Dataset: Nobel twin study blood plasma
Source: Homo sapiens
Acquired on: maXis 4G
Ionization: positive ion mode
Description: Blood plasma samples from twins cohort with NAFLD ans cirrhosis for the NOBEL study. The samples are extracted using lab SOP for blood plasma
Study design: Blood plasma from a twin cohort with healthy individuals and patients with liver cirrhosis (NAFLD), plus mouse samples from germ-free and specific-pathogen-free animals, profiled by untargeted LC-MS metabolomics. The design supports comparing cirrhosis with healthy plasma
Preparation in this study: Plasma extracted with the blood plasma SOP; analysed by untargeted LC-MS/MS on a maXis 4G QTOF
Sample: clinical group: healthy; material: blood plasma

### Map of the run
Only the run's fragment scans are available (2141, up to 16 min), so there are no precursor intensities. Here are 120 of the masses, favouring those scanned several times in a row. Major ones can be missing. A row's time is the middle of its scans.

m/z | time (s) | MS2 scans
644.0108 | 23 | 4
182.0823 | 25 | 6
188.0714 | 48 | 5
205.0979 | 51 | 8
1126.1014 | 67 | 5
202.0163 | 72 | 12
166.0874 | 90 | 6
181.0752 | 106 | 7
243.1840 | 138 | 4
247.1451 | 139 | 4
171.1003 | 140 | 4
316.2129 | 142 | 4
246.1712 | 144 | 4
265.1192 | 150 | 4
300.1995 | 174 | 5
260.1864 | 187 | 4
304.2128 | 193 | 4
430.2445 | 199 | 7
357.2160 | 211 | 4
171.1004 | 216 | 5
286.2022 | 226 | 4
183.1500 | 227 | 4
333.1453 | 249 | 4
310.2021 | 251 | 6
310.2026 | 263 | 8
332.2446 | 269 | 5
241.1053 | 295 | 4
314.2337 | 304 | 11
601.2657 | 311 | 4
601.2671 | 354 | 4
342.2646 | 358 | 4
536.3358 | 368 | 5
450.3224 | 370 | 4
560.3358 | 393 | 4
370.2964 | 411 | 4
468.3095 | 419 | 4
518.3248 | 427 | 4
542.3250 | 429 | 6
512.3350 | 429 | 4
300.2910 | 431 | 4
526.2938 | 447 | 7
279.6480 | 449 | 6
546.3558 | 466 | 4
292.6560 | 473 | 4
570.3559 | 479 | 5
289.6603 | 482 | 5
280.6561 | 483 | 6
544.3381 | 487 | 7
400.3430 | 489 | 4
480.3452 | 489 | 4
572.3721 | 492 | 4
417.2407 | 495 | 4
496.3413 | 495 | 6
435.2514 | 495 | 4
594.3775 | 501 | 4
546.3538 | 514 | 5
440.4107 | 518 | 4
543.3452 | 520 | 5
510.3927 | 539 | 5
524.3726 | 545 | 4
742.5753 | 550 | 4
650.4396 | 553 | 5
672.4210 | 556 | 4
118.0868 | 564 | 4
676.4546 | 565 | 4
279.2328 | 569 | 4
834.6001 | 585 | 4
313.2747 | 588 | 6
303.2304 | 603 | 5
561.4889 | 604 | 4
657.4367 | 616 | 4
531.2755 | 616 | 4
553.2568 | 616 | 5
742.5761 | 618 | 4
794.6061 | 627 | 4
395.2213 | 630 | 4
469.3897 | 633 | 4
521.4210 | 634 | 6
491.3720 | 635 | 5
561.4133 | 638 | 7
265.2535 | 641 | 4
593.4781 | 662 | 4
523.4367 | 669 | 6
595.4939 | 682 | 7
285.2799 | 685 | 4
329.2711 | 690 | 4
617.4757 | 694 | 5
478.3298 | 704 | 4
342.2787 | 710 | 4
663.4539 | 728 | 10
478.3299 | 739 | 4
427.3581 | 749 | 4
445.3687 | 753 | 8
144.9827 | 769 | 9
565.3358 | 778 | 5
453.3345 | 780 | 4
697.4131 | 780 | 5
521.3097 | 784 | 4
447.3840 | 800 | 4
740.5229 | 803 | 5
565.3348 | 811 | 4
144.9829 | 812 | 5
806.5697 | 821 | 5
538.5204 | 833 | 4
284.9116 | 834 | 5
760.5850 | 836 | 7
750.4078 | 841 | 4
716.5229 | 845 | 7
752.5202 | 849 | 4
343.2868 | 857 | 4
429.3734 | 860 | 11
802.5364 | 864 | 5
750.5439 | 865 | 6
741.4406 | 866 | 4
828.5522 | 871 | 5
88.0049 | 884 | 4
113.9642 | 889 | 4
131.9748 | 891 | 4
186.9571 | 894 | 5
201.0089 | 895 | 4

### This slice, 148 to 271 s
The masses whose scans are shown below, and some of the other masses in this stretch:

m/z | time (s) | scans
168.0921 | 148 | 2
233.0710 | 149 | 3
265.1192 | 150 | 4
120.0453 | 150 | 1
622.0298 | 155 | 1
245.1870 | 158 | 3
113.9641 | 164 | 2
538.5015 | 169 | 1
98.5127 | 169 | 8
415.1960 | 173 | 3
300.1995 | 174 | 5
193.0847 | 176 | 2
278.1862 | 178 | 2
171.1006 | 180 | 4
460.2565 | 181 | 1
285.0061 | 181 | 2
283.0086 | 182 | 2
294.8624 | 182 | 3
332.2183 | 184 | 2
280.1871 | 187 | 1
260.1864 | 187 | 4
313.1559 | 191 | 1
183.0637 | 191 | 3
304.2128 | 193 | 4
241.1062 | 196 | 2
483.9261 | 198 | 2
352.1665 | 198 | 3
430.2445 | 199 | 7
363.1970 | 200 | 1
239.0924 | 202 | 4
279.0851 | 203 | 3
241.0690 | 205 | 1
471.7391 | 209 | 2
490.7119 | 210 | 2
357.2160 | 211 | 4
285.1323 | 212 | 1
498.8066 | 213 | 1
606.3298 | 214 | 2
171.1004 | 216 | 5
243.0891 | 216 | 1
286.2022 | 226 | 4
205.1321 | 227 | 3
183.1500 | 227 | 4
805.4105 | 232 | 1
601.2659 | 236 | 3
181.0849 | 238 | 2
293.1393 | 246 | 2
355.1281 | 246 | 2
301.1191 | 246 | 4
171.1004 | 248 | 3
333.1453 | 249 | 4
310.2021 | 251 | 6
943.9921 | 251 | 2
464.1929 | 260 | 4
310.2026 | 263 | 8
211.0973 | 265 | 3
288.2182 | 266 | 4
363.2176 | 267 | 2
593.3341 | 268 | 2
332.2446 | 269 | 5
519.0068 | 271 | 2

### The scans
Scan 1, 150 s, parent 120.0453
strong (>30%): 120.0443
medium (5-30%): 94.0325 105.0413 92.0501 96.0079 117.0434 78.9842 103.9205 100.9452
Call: Precursor loses CO to 92.0501. Small ions: 92.0501 C6H6N+.

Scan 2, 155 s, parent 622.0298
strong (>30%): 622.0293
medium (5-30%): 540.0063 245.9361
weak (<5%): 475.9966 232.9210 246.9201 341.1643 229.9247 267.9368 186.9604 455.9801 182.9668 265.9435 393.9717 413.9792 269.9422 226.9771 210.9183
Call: No annotation.

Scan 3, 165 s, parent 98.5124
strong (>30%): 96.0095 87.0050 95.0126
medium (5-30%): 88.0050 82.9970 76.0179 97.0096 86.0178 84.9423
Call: No annotation.

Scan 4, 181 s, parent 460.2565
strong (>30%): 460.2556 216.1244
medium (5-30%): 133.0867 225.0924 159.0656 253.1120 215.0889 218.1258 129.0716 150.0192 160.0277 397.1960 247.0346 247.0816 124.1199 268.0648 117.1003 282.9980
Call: Not annotated.

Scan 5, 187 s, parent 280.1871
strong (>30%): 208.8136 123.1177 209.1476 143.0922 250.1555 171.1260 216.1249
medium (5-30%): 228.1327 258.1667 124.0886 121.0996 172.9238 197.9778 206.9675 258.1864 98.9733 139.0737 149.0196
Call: No confident match or formula.

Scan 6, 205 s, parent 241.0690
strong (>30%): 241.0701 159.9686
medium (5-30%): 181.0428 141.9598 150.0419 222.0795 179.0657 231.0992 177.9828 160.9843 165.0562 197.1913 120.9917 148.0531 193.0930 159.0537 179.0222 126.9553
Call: Tentative composition C9H14NaO6+. A better scan would help confirm this.

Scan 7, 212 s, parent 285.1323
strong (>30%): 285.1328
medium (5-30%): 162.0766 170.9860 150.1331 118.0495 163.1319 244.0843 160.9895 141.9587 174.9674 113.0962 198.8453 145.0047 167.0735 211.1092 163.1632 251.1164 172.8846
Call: Tentative composition C14H21O6+. A better scan would help confirm this.

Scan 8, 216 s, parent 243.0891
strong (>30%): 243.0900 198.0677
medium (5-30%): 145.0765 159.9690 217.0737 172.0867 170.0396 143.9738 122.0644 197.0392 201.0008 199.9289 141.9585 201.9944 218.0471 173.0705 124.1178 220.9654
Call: Tentatively lumichrome, Cc1cc2nc3[nH]c(=O)[nH]c(=O)c3nc2cc1C (C12H10N4O2, [M+H]+).

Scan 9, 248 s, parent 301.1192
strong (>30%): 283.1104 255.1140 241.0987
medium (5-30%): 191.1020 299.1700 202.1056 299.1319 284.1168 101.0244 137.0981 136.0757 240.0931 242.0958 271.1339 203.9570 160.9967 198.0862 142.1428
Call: Ion C16H17N2O4+, likely [M+H]+ of C16H16N2O4; structure open. (p = 0.76).
Fragment ions:
- m/z 283.1104 C16H15N2O3+ loss of H2O
- m/z 255.1140 C15H15N2O2+ loss of CH2O2
- m/z 241.0987 C14H13N2O2+ loss of C2H4O2
- m/z 136.0757 C8H10NO+ loss of C8H7NO3
- m/z 101.0244 C4H5O3+

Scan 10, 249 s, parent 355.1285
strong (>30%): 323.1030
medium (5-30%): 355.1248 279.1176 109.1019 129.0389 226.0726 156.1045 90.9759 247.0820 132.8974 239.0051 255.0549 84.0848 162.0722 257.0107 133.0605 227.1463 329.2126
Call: Tentative composition C17H20N2NaO5+. A better scan would help confirm this. (p = 0.74).
Fragment ions:
- m/z 355.1248 C17H20N2NaO5+ (precursor)
- m/z 323.1030 C16H16N2NaO4+ loss of CH4O
- m/z 247.0820 C11H14NNaO4+•
- m/z 226.0726 C10H12NO5+ loss of C7H8NNa
- m/z 133.0605 C4H9N2O3+
- m/z 109.1019 C8H13+

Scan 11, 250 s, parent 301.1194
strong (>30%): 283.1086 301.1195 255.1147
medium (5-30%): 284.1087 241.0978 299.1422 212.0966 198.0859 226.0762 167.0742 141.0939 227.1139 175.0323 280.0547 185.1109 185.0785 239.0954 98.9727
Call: Ion C16H17N2O4+, likely [M+H]+ of C16H16N2O4; structure open. (p = 0.78).
Fragment ions:
- m/z 301.1195 C16H17N2O4+ (precursor)
- m/z 283.1086 C16H15N2O3+ loss of H2O
- m/z 255.1147 C15H15N2O2+ loss of CH2O2
- m/z 241.0978 C14H13N2O2+ loss of C2H4O2
- m/z 212.0966 C13H12N2O+•

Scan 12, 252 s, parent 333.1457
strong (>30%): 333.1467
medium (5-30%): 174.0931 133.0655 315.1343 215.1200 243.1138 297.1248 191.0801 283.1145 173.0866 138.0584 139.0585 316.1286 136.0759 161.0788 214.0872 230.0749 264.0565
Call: Composition C17H21N2O5+; not identified further. A better scan would help confirm this.

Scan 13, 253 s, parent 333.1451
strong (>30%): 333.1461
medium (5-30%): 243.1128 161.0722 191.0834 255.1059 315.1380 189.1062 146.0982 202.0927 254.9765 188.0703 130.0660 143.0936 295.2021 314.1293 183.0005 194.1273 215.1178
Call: Tentative composition C17H21N2O5+. A better scan would help confirm this.

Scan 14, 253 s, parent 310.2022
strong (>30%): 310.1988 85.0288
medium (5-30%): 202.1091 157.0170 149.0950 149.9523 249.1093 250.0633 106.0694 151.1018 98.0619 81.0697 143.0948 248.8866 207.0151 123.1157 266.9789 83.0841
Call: Tentative formulas, best first: C17H28NO4+, score 0.18. Small ions: 85.0288 C4H5O2+, 81.0697 C6H9+.

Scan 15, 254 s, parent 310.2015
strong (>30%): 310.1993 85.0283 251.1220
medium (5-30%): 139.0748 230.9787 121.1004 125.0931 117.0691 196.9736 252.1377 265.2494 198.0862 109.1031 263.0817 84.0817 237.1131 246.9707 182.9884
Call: Small ions: 85.0283 C4H5O2+, 84.0817 C5H10N+. Commonly read as 84.0817 (lysine or pipecolate immonium), though other structures fit.

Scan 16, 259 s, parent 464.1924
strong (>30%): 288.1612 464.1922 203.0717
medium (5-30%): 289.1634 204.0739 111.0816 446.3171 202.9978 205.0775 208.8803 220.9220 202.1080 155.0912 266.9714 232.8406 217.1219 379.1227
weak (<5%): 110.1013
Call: Tentative composition C23H30NO9+. (p = 0.55).
Fragment ions:
- m/z 464.1922 C23H30NO9+ (precursor)
- m/z 288.1612 C17H22NO3+ loss of C6H8O6
- m/z 203.0717 C12H11O3+
- m/z 202.1080 C9H16NO4+
- m/z 111.0816 C7H11O+
Chance of each structure for C23H29NO9 [M+H]+:
- 0.15 CN1CCC23c4c5ccc(O)c4OC2C(OC2OC(C(=O)O)C(O)C(O)C2O)CCC3C1C5
- 0.85 other

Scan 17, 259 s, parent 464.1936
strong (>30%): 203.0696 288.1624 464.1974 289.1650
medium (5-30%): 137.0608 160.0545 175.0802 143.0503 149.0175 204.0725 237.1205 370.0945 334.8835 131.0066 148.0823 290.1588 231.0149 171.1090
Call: Precursor loses C6H8O6 to 288.1624.

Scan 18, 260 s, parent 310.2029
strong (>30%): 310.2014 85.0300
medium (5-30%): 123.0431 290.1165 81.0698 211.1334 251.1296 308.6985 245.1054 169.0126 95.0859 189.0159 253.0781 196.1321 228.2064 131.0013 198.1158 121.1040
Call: Tentative composition C17H28NO4+.

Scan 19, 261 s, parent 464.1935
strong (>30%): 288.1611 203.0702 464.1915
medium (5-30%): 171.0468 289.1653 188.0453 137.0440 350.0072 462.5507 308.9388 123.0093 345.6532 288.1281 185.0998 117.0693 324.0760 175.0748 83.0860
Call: Tentative composition C23H30NO9+. (p = 0.80).
Fragment ions:
- m/z 464.1915 C23H30NO9+ (precursor)
- m/z 288.1611 C17H22NO3+ loss of C6H8O6
- m/z 203.0702 C12H11O3+
- m/z 83.0860 C6H11+

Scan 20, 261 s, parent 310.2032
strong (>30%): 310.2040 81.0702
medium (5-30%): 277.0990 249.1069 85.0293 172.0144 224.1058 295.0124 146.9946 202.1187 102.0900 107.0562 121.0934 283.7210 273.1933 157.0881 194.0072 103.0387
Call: Composition C17H28NO4+; not identified further. A better scan would help confirm this.

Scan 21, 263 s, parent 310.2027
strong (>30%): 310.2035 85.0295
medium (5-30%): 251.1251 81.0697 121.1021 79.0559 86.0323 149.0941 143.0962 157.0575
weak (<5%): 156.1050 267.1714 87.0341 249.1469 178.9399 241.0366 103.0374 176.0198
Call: Tentative composition C17H28NO4+. (p = 0.85). Likely class: Fatty Acyls.
Fragment ions:
- m/z 310.2035 C17H28NO4+ (precursor)
- m/z 121.1021 C9H13+ loss of C8H15NO4
- m/z 85.0295 C4H5O2+
- m/z 81.0697 C6H9+

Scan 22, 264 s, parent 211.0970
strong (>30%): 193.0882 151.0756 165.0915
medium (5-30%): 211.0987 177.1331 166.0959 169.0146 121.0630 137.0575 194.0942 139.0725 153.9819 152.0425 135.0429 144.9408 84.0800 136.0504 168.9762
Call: Ion C11H15O4+, likely [M+H]+ of C11H14O4; structure open. A better scan would help confirm this. (p = 0.84).
Fragment ions:
- m/z 211.0987 C11H15O4+ (precursor)
- m/z 165.0915 C10H13O2+ loss of CH2O2
- m/z 151.0756 C9H11O2+ loss of C2H4O2
Chance of each structure for C11H14O4 [M+H]+:
- 0.06 Methylxanthoxylin, COc1cc(OC)c(C(C)=O)c(O)c1C
- 0.04 COc1ccc(OC)c(CCC(=O)O)c1
- 0.90 other

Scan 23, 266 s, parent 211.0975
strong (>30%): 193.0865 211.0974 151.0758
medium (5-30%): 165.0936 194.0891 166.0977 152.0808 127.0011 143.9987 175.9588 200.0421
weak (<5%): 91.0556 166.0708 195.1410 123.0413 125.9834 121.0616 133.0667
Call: Ion C11H15O4+, likely [M+H]+ of C11H14O4; structure open. A better scan would help confirm this. (p = 0.84).
Fragment ions:
- m/z 211.0974 C11H15O4+ (precursor)
- m/z 193.0865 C11H13O3+ loss of H2O
- m/z 151.0758 C9H11O2+ loss of C2H4O2
- m/z 91.0556 C7H7+ loss of C4H8O4
Chance of each structure for C11H14O4 [M+H]+:
- 0.06 Methylxanthoxylin, COc1cc(OC)c(C(C)=O)c(O)c1C
- 0.04 COc1ccc(OC)c(CCC(=O)O)c1
- 0.90 other

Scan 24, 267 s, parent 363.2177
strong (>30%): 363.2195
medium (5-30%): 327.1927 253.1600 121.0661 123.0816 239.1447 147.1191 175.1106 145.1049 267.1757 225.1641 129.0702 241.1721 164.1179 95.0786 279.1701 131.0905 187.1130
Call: Ion C21H31O5+, likely [M+H]+ of C21H30O5; structure open.

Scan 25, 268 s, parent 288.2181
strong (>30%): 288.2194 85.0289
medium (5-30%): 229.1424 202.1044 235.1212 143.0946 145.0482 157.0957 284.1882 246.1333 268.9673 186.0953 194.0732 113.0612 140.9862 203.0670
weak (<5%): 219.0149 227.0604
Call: Tentative composition C15H30NO4+.

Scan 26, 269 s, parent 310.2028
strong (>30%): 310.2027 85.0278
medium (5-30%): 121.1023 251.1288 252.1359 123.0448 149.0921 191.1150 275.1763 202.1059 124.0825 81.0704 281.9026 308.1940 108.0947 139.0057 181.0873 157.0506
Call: Tentative composition C17H28NO4+. (p = 0.75). Likely class: Fatty Acyls.
Fragment ions:
- m/z 310.2027 C17H28NO4+ (precursor)
- m/z 252.1359 C14H20O4+•
- m/z 251.1288 C14H19O4+ loss of C3H9N
- m/z 181.0873 C10H13O3+ loss of C7H15NO
- m/z 157.0506 C7H9O4+ loss of C10H19N
- m/z 123.0448 C7H7O2+ loss of C10H21NO2
- m/z 121.1023 C9H13+ loss of C8H15NO4
- m/z 85.0278 C4H5O2+
- m/z 81.0704 C6H9+

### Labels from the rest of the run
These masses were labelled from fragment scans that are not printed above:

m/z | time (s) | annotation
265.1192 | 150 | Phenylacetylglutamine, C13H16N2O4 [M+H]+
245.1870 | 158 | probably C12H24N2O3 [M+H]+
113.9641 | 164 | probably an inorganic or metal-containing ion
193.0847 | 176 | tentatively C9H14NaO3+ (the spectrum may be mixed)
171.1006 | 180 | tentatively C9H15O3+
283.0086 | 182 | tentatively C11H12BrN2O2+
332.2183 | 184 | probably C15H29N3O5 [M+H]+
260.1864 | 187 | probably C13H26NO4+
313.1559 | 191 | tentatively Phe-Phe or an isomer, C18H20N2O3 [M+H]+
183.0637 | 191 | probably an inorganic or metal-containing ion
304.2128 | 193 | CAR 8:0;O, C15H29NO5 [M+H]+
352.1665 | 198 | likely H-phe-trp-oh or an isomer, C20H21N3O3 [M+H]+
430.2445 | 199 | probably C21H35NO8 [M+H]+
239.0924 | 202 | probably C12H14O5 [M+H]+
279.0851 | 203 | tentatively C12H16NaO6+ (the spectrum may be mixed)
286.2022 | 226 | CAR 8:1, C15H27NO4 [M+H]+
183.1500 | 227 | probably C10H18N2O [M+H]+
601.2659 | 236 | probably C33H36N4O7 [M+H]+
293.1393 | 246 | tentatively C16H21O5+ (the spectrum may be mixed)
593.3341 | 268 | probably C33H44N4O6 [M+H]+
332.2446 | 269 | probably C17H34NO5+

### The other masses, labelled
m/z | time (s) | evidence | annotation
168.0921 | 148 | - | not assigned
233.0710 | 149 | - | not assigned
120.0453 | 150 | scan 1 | not assigned
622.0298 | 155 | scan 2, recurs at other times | not assigned (perhaps background, or a peak's tail)
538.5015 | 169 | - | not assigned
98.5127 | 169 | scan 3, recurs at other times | not assigned (perhaps background, or a peak's tail)
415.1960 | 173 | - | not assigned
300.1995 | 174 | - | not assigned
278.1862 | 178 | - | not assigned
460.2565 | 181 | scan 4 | not assigned
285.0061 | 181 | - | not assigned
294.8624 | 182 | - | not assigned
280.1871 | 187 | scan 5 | not assigned
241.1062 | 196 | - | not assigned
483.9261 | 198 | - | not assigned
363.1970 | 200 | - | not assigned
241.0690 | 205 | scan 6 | tentatively C9H14NaO6+
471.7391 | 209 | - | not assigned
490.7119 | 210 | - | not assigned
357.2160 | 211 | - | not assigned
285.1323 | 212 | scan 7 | tentatively C14H21O6+
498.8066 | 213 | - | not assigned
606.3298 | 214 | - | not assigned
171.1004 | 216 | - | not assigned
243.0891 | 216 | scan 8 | tentatively lumichrome, C12H10N4O2 [M+H]+
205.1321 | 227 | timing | probably [M+Na]+ of the molecule that gives 183.1500 (C10H18N2O)
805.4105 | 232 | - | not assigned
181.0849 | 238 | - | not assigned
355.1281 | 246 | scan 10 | tentatively C17H20N2NaO5+
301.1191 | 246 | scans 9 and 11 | probably C16H16N2O4 [M+H]+
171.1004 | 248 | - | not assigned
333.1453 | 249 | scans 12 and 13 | probably C17H21N2O5+
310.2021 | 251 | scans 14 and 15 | not assigned
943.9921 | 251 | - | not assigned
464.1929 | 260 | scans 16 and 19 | tentatively C23H30NO9+
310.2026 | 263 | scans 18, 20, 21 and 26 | tentatively C17H28NO4+
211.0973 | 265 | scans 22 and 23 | probably C11H14O4 [M+H]+
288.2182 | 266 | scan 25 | tentatively C15H30NO4+
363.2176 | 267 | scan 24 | probably C21H30O5 [M+H]+
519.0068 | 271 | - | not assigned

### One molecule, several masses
- At 227 s, 2 masses probably come from one molecule, C10H18N2O: 183.1500 [M+H]+ and 205.1321 [M+Na]+.